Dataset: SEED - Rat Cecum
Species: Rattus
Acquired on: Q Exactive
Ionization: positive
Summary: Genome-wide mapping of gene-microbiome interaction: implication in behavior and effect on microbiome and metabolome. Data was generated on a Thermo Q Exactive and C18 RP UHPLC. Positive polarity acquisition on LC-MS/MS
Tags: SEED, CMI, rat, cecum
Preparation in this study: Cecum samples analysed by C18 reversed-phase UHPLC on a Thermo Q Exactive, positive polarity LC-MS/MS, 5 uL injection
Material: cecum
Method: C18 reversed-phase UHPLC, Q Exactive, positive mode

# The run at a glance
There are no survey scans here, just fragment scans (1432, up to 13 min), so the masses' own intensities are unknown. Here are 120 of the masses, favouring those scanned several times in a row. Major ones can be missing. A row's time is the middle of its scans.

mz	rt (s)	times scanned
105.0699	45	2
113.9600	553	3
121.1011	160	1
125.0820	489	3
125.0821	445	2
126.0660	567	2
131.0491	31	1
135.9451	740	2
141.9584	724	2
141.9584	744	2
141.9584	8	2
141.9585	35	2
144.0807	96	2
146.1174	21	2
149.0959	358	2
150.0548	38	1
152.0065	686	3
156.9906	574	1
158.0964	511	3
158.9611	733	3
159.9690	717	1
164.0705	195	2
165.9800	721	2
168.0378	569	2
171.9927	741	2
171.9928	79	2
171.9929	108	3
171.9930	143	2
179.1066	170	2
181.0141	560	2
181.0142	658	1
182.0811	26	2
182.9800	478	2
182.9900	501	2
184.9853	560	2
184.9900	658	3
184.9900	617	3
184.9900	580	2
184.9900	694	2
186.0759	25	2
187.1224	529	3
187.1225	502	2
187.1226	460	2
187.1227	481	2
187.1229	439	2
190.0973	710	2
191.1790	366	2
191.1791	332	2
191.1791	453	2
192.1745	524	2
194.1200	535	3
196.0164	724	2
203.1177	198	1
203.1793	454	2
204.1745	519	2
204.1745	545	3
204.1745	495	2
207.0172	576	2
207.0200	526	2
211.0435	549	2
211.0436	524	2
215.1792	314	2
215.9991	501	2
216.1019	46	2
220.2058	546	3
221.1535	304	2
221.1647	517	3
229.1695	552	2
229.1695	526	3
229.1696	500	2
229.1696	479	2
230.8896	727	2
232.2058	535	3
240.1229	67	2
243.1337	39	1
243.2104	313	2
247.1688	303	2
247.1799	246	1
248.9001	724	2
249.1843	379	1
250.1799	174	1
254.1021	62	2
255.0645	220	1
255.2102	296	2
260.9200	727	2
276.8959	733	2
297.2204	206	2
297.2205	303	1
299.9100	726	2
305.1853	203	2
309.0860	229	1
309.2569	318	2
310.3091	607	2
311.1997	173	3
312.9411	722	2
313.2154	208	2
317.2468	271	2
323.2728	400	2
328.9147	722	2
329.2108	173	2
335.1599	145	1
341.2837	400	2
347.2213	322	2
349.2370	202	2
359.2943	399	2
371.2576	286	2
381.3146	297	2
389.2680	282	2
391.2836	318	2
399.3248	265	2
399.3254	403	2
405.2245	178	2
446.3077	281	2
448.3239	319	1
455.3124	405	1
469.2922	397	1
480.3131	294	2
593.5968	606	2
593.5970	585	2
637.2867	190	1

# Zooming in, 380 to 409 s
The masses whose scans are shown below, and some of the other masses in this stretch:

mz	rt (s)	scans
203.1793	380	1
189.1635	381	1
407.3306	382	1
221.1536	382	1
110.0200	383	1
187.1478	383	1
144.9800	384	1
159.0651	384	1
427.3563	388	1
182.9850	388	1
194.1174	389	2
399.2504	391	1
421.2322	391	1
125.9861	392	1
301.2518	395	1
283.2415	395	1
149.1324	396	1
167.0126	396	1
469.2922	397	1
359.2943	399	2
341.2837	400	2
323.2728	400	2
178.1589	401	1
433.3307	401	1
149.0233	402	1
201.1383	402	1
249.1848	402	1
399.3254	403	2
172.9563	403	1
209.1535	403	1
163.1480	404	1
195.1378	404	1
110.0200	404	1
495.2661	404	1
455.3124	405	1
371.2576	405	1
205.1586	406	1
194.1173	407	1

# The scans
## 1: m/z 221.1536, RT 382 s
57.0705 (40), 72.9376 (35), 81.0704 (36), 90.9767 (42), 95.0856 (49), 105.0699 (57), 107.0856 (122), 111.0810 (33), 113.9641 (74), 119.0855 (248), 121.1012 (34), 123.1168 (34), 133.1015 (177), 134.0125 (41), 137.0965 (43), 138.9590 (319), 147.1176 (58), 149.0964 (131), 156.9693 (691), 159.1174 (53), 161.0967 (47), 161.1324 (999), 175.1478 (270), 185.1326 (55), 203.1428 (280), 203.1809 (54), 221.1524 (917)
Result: Likely formula C14H20O2 ([M+H]+, ion C14H21O2+). Confidence 0.88.
Peak assignments:
- m/z 57.0705 C4H9+
- m/z 95.0856 C7H11+
- m/z 105.0699 C8H9+
- m/z 107.0856 C8H11+
- m/z 119.0855 C9H11+
- m/z 133.1015 C10H13+ (loss of C4H8O2)
- m/z 137.0965 C9H13O+ (loss of C5H8O)
- m/z 147.1176 C11H15+ (loss of C3H6O2)
- m/z 149.0964 C10H13O+ (loss of C4H8O)
- m/z 159.1174 C12H15+ (loss of C2H6O2)
- m/z 161.0967 C11H13O+ (loss of C3H8O)
- m/z 161.1324 C12H17+ (loss of C2H4O2)
- m/z 175.1478 C13H19+ (loss of CH2O2)
- m/z 185.1326 C14H17+ (loss of 2 H2O)
- m/z 203.1428 C14H19O+ (loss of H2O)
- m/z 221.1524 C14H21O2+ (precursor)

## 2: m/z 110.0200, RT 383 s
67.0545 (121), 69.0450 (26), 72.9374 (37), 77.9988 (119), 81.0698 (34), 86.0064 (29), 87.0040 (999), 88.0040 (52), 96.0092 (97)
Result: Likely inorganic or metal-containing ion. This scan alone may not settle the call. Confidence 0.90.

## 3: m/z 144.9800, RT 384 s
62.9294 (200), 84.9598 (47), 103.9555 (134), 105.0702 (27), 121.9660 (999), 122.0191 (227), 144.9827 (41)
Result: Likely inorganic or metal-containing ion. Confidence 0.80.

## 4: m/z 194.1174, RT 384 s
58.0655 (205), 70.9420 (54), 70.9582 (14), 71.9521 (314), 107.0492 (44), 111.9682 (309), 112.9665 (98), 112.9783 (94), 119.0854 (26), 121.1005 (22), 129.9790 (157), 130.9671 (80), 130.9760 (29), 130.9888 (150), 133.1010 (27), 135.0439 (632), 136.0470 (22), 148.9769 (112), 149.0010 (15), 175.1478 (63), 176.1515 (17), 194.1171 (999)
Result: Likely formula C11H16NO2 ([M]+, ion C11H16NO2+).

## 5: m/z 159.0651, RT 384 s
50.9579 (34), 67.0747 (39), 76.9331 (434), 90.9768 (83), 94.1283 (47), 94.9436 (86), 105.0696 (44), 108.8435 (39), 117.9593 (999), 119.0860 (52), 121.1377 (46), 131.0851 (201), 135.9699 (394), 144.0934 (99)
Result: Likely inorganic or metal-containing ion. Confidence 0.80.

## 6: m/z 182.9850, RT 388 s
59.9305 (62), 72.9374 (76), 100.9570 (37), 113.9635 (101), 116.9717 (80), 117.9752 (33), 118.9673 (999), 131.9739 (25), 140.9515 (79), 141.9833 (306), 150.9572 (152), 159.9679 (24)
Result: Likely inorganic or metal-containing ion. Confidence 0.80.

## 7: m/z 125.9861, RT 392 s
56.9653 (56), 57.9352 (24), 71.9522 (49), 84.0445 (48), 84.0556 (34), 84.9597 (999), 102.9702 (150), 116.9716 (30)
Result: Probably not a sample metabolite as such: calcium adduct ion, CaC3H4NO2+. Confidence 0.65.

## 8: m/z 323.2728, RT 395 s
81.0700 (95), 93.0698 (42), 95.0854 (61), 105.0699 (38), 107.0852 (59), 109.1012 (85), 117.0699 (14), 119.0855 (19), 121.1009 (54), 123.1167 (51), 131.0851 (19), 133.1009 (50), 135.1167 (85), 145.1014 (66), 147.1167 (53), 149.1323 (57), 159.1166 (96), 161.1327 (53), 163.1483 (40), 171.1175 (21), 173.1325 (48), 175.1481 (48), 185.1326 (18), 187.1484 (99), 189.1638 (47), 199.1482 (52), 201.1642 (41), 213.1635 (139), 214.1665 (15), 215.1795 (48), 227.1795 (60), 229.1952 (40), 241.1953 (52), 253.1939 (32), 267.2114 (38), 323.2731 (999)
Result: The ion is C24H35+. Confidence 0.94.
Peak assignments:
- m/z 81.0700 C6H9+
- m/z 93.0698 C7H9+
- m/z 95.0854 C7H11+
- m/z 105.0699 C8H9+
- m/z 107.0852 C8H11+
- m/z 109.1012 C8H13+
- m/z 117.0699 C9H9+
- m/z 119.0855 C9H11+
- m/z 121.1009 C9H13+
- m/z 123.1167 C9H15+
- m/z 131.0851 C10H11+
- m/z 133.1009 C10H13+
- m/z 135.1167 C10H15+
- m/z 145.1014 C11H13+
- m/z 147.1167 C11H15+
- m/z 149.1323 C11H17+
- m/z 159.1166 C12H15+
- m/z 161.1327 C12H17+
- m/z 163.1483 C12H19+
- m/z 171.1175 C13H15+
- m/z 173.1325 C13H17+
- m/z 175.1481 C13H19+
- m/z 185.1326 C14H17+
- m/z 187.1484 C14H19+
- m/z 189.1638 C14H21+
- m/z 199.1482 C15H19+
- m/z 201.1642 C15H21+
- m/z 213.1635 C16H21+
- m/z 215.1795 C16H23+
- m/z 227.1795 C17H23+ (loss of C7H12)
- m/z 229.1952 C17H25+ (loss of C7H10)
- m/z 241.1953 C18H25+ (loss of C6H10)
- m/z 253.1939 C19H25+ (loss of C5H10)
- m/z 267.2114 C20H27+ (loss of C4H8)
- m/z 323.2731 C24H35+ (precursor)

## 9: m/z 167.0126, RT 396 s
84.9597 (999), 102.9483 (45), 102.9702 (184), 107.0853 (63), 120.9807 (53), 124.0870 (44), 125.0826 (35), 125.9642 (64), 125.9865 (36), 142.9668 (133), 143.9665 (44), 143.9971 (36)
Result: Likely inorganic or metal-containing ion. Confidence 0.80.

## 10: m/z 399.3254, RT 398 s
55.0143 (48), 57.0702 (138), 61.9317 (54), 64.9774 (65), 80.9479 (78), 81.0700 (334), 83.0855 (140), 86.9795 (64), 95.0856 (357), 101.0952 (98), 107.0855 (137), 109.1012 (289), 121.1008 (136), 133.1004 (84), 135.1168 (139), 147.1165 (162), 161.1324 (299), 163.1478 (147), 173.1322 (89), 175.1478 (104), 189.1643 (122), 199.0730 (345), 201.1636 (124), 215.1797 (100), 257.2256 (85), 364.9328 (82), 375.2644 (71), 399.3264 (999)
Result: The ion is C27H43O2+. Confidence 1.00. Likely class: Steroids and steroid derivatives.
Peak assignments:
- m/z 57.0702 C4H9+
- m/z 81.0700 C6H9+
- m/z 83.0855 C6H11+
- m/z 95.0856 C7H11+
- m/z 101.0952 C6H13O+
- m/z 107.0855 C8H11+
- m/z 109.1012 C8H13+
- m/z 121.1008 C9H13+
- m/z 133.1004 C10H13+
- m/z 135.1168 C10H15+
- m/z 147.1165 C11H15+
- m/z 161.1324 C12H17+
- m/z 163.1478 C12H19+
- m/z 173.1322 C13H17+
- m/z 175.1478 C13H19+
- m/z 189.1643 C14H21+
- m/z 201.1636 C15H21+
- m/z 215.1797 C16H23+
- m/z 257.2256 C19H29+
- m/z 399.3264 C27H43O2+ (precursor)
Chance of each structure:
- 3-hydroxy-5-cholestenoic acid, CC(CCCC(C)C1CCC2C3CC=C4CC(O)CCC4(C)C3CCC12C)C(=O)O as [M+H-H2O]+ 0.09
- 3beta,7beta-Dihydroxy-5beta-cholestan-26-oic acid, CC(CCCC(C)C1CCC2C3C(O)CC4CC(O)CCC4(C)C3CCC12C)C(=O)O as [M+H-2H2O]+ 0.04
- not listed 0.87

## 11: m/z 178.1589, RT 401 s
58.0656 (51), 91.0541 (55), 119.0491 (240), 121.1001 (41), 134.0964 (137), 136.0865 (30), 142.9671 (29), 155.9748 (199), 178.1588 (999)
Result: Best ion formula, uncertain: C12H20N+.

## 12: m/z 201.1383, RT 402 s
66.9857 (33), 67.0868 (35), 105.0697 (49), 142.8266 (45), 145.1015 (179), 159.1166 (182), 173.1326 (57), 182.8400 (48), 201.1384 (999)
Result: Best ion formula, uncertain: C13H17N2+. Confidence 0.84.
Peak assignments:
- m/z 105.0697 C8H9+ (loss of C5H8N2)
- m/z 145.1015 C11H13+ (loss of C2H4N2)
- m/z 159.1166 C12H15+ (loss of CH2N2)
- m/z 201.1384 C13H17N2+ (precursor)

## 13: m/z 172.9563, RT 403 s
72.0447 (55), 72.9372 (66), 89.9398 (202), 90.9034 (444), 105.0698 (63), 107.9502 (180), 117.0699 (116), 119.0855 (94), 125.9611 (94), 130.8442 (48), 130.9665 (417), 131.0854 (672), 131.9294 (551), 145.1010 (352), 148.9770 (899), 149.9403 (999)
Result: Likely inorganic or metal-containing ion. Confidence 0.80.

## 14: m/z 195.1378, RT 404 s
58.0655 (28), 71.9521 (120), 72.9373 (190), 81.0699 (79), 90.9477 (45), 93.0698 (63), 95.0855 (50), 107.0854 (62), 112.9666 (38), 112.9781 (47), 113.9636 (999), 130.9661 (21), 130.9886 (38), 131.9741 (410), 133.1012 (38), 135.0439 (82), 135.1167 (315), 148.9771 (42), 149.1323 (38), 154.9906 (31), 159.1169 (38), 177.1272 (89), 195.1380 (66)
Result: Likely formula C12H18O2 ([M+H]+, ion C12H19O2+). Some main peaks are unassigned, so the spectrum may be mixed.

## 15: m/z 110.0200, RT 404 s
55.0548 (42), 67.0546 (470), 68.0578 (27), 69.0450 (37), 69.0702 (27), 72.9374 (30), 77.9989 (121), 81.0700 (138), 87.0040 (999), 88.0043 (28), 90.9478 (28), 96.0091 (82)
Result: Likely inorganic or metal-containing ion. This scan alone may not settle the call. Confidence 0.90.

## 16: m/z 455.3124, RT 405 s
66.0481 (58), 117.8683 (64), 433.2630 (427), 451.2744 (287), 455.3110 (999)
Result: The ion is C27H44NaO4+. This ion alone may not settle the call.

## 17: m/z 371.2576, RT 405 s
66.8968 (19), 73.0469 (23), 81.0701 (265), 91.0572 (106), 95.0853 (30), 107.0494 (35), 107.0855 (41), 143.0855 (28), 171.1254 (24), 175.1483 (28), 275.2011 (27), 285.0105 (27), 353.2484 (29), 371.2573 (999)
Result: The ion is C24H35O3+. Confidence 0.97.
Peak assignments:
- m/z 81.0701 C6H9+
- m/z 95.0853 C7H11+
- m/z 107.0494 C7H7O+
- m/z 107.0855 C8H11+
- m/z 143.0855 C11H11+
- m/z 175.1483 C13H19+
- m/z 275.2011 C18H27O2+ (loss of C6H8O)
- m/z 353.2484 C24H33O2+ (loss of H2O)
- m/z 371.2573 C24H35O3+ (precursor)

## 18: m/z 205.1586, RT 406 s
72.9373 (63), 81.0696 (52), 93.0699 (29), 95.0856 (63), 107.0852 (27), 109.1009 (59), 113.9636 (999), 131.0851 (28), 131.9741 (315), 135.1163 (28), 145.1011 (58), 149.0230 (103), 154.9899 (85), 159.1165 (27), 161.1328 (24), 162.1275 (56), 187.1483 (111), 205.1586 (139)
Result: The ion is C14H21O+. Some main peaks are unassigned, so the spectrum may be mixed.

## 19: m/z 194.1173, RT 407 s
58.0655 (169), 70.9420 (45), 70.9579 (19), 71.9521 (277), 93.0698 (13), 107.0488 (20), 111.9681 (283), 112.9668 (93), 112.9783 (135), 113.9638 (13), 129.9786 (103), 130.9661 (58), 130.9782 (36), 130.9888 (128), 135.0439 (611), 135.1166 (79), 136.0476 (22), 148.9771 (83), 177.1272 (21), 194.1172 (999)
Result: Likely formula C11H16NO2 ([M]+, ion C11H16NO2+).

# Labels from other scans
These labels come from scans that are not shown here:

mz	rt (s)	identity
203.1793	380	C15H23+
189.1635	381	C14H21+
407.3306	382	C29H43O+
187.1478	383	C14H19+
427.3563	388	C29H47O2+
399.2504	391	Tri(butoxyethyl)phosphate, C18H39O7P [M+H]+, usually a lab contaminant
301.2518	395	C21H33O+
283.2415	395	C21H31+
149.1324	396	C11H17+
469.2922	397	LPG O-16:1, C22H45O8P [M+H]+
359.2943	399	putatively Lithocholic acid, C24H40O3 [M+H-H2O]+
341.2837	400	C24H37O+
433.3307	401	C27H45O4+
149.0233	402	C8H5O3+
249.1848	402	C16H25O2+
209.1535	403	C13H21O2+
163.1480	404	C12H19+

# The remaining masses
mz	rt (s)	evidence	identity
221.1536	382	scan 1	probably C14H20O2 [M+H]+
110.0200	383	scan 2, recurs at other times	probably an inorganic or metal-containing ion (perhaps background, or a peak's tail)
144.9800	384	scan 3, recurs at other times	probably an inorganic or metal-containing ion (perhaps background, or a peak's tail)
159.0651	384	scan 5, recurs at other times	probably an inorganic or metal-containing ion (perhaps background, or a peak's tail)
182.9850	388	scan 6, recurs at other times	probably an inorganic or metal-containing ion (perhaps background, or a peak's tail)
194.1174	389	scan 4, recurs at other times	probably C11H16NO2 [M]+ (perhaps background, or a peak's tail)
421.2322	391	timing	probably [M+Na]+ of the molecule that gives 399.2504 (Tri(butoxyethyl)phosphate), usually a lab contaminant
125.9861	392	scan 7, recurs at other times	probably a calcium adduct ion (perhaps background, or a peak's tail)
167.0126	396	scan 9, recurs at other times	probably an inorganic or metal-containing ion (perhaps background, or a peak's tail)
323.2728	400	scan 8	C24H35+
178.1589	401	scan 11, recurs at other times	tentatively C12H20N+ (perhaps background, or a peak's tail)
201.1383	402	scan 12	tentatively C13H17N2+
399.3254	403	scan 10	C27H43O2+
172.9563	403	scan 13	probably an inorganic or metal-containing ion
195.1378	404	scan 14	probably C12H18O2 [M+H]+ (the spectrum may be mixed)
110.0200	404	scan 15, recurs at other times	probably an inorganic or metal-containing ion (perhaps background, or a peak's tail)
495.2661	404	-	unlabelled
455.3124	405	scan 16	probably C27H44NaO4+
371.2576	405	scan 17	C24H35O3+
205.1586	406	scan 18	probably C14H21O+ (the spectrum may be mixed)
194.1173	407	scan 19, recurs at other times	probably C11H16NO2 [M]+ (perhaps background, or a peak's tail)

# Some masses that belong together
- At 391 s, 2 masses probably come from one molecule, Tri(butoxyethyl)phosphate (C18H39O7P), usually a lab contaminant: 399.2504 [M+H]+ and 421.2322 [M+Na]+.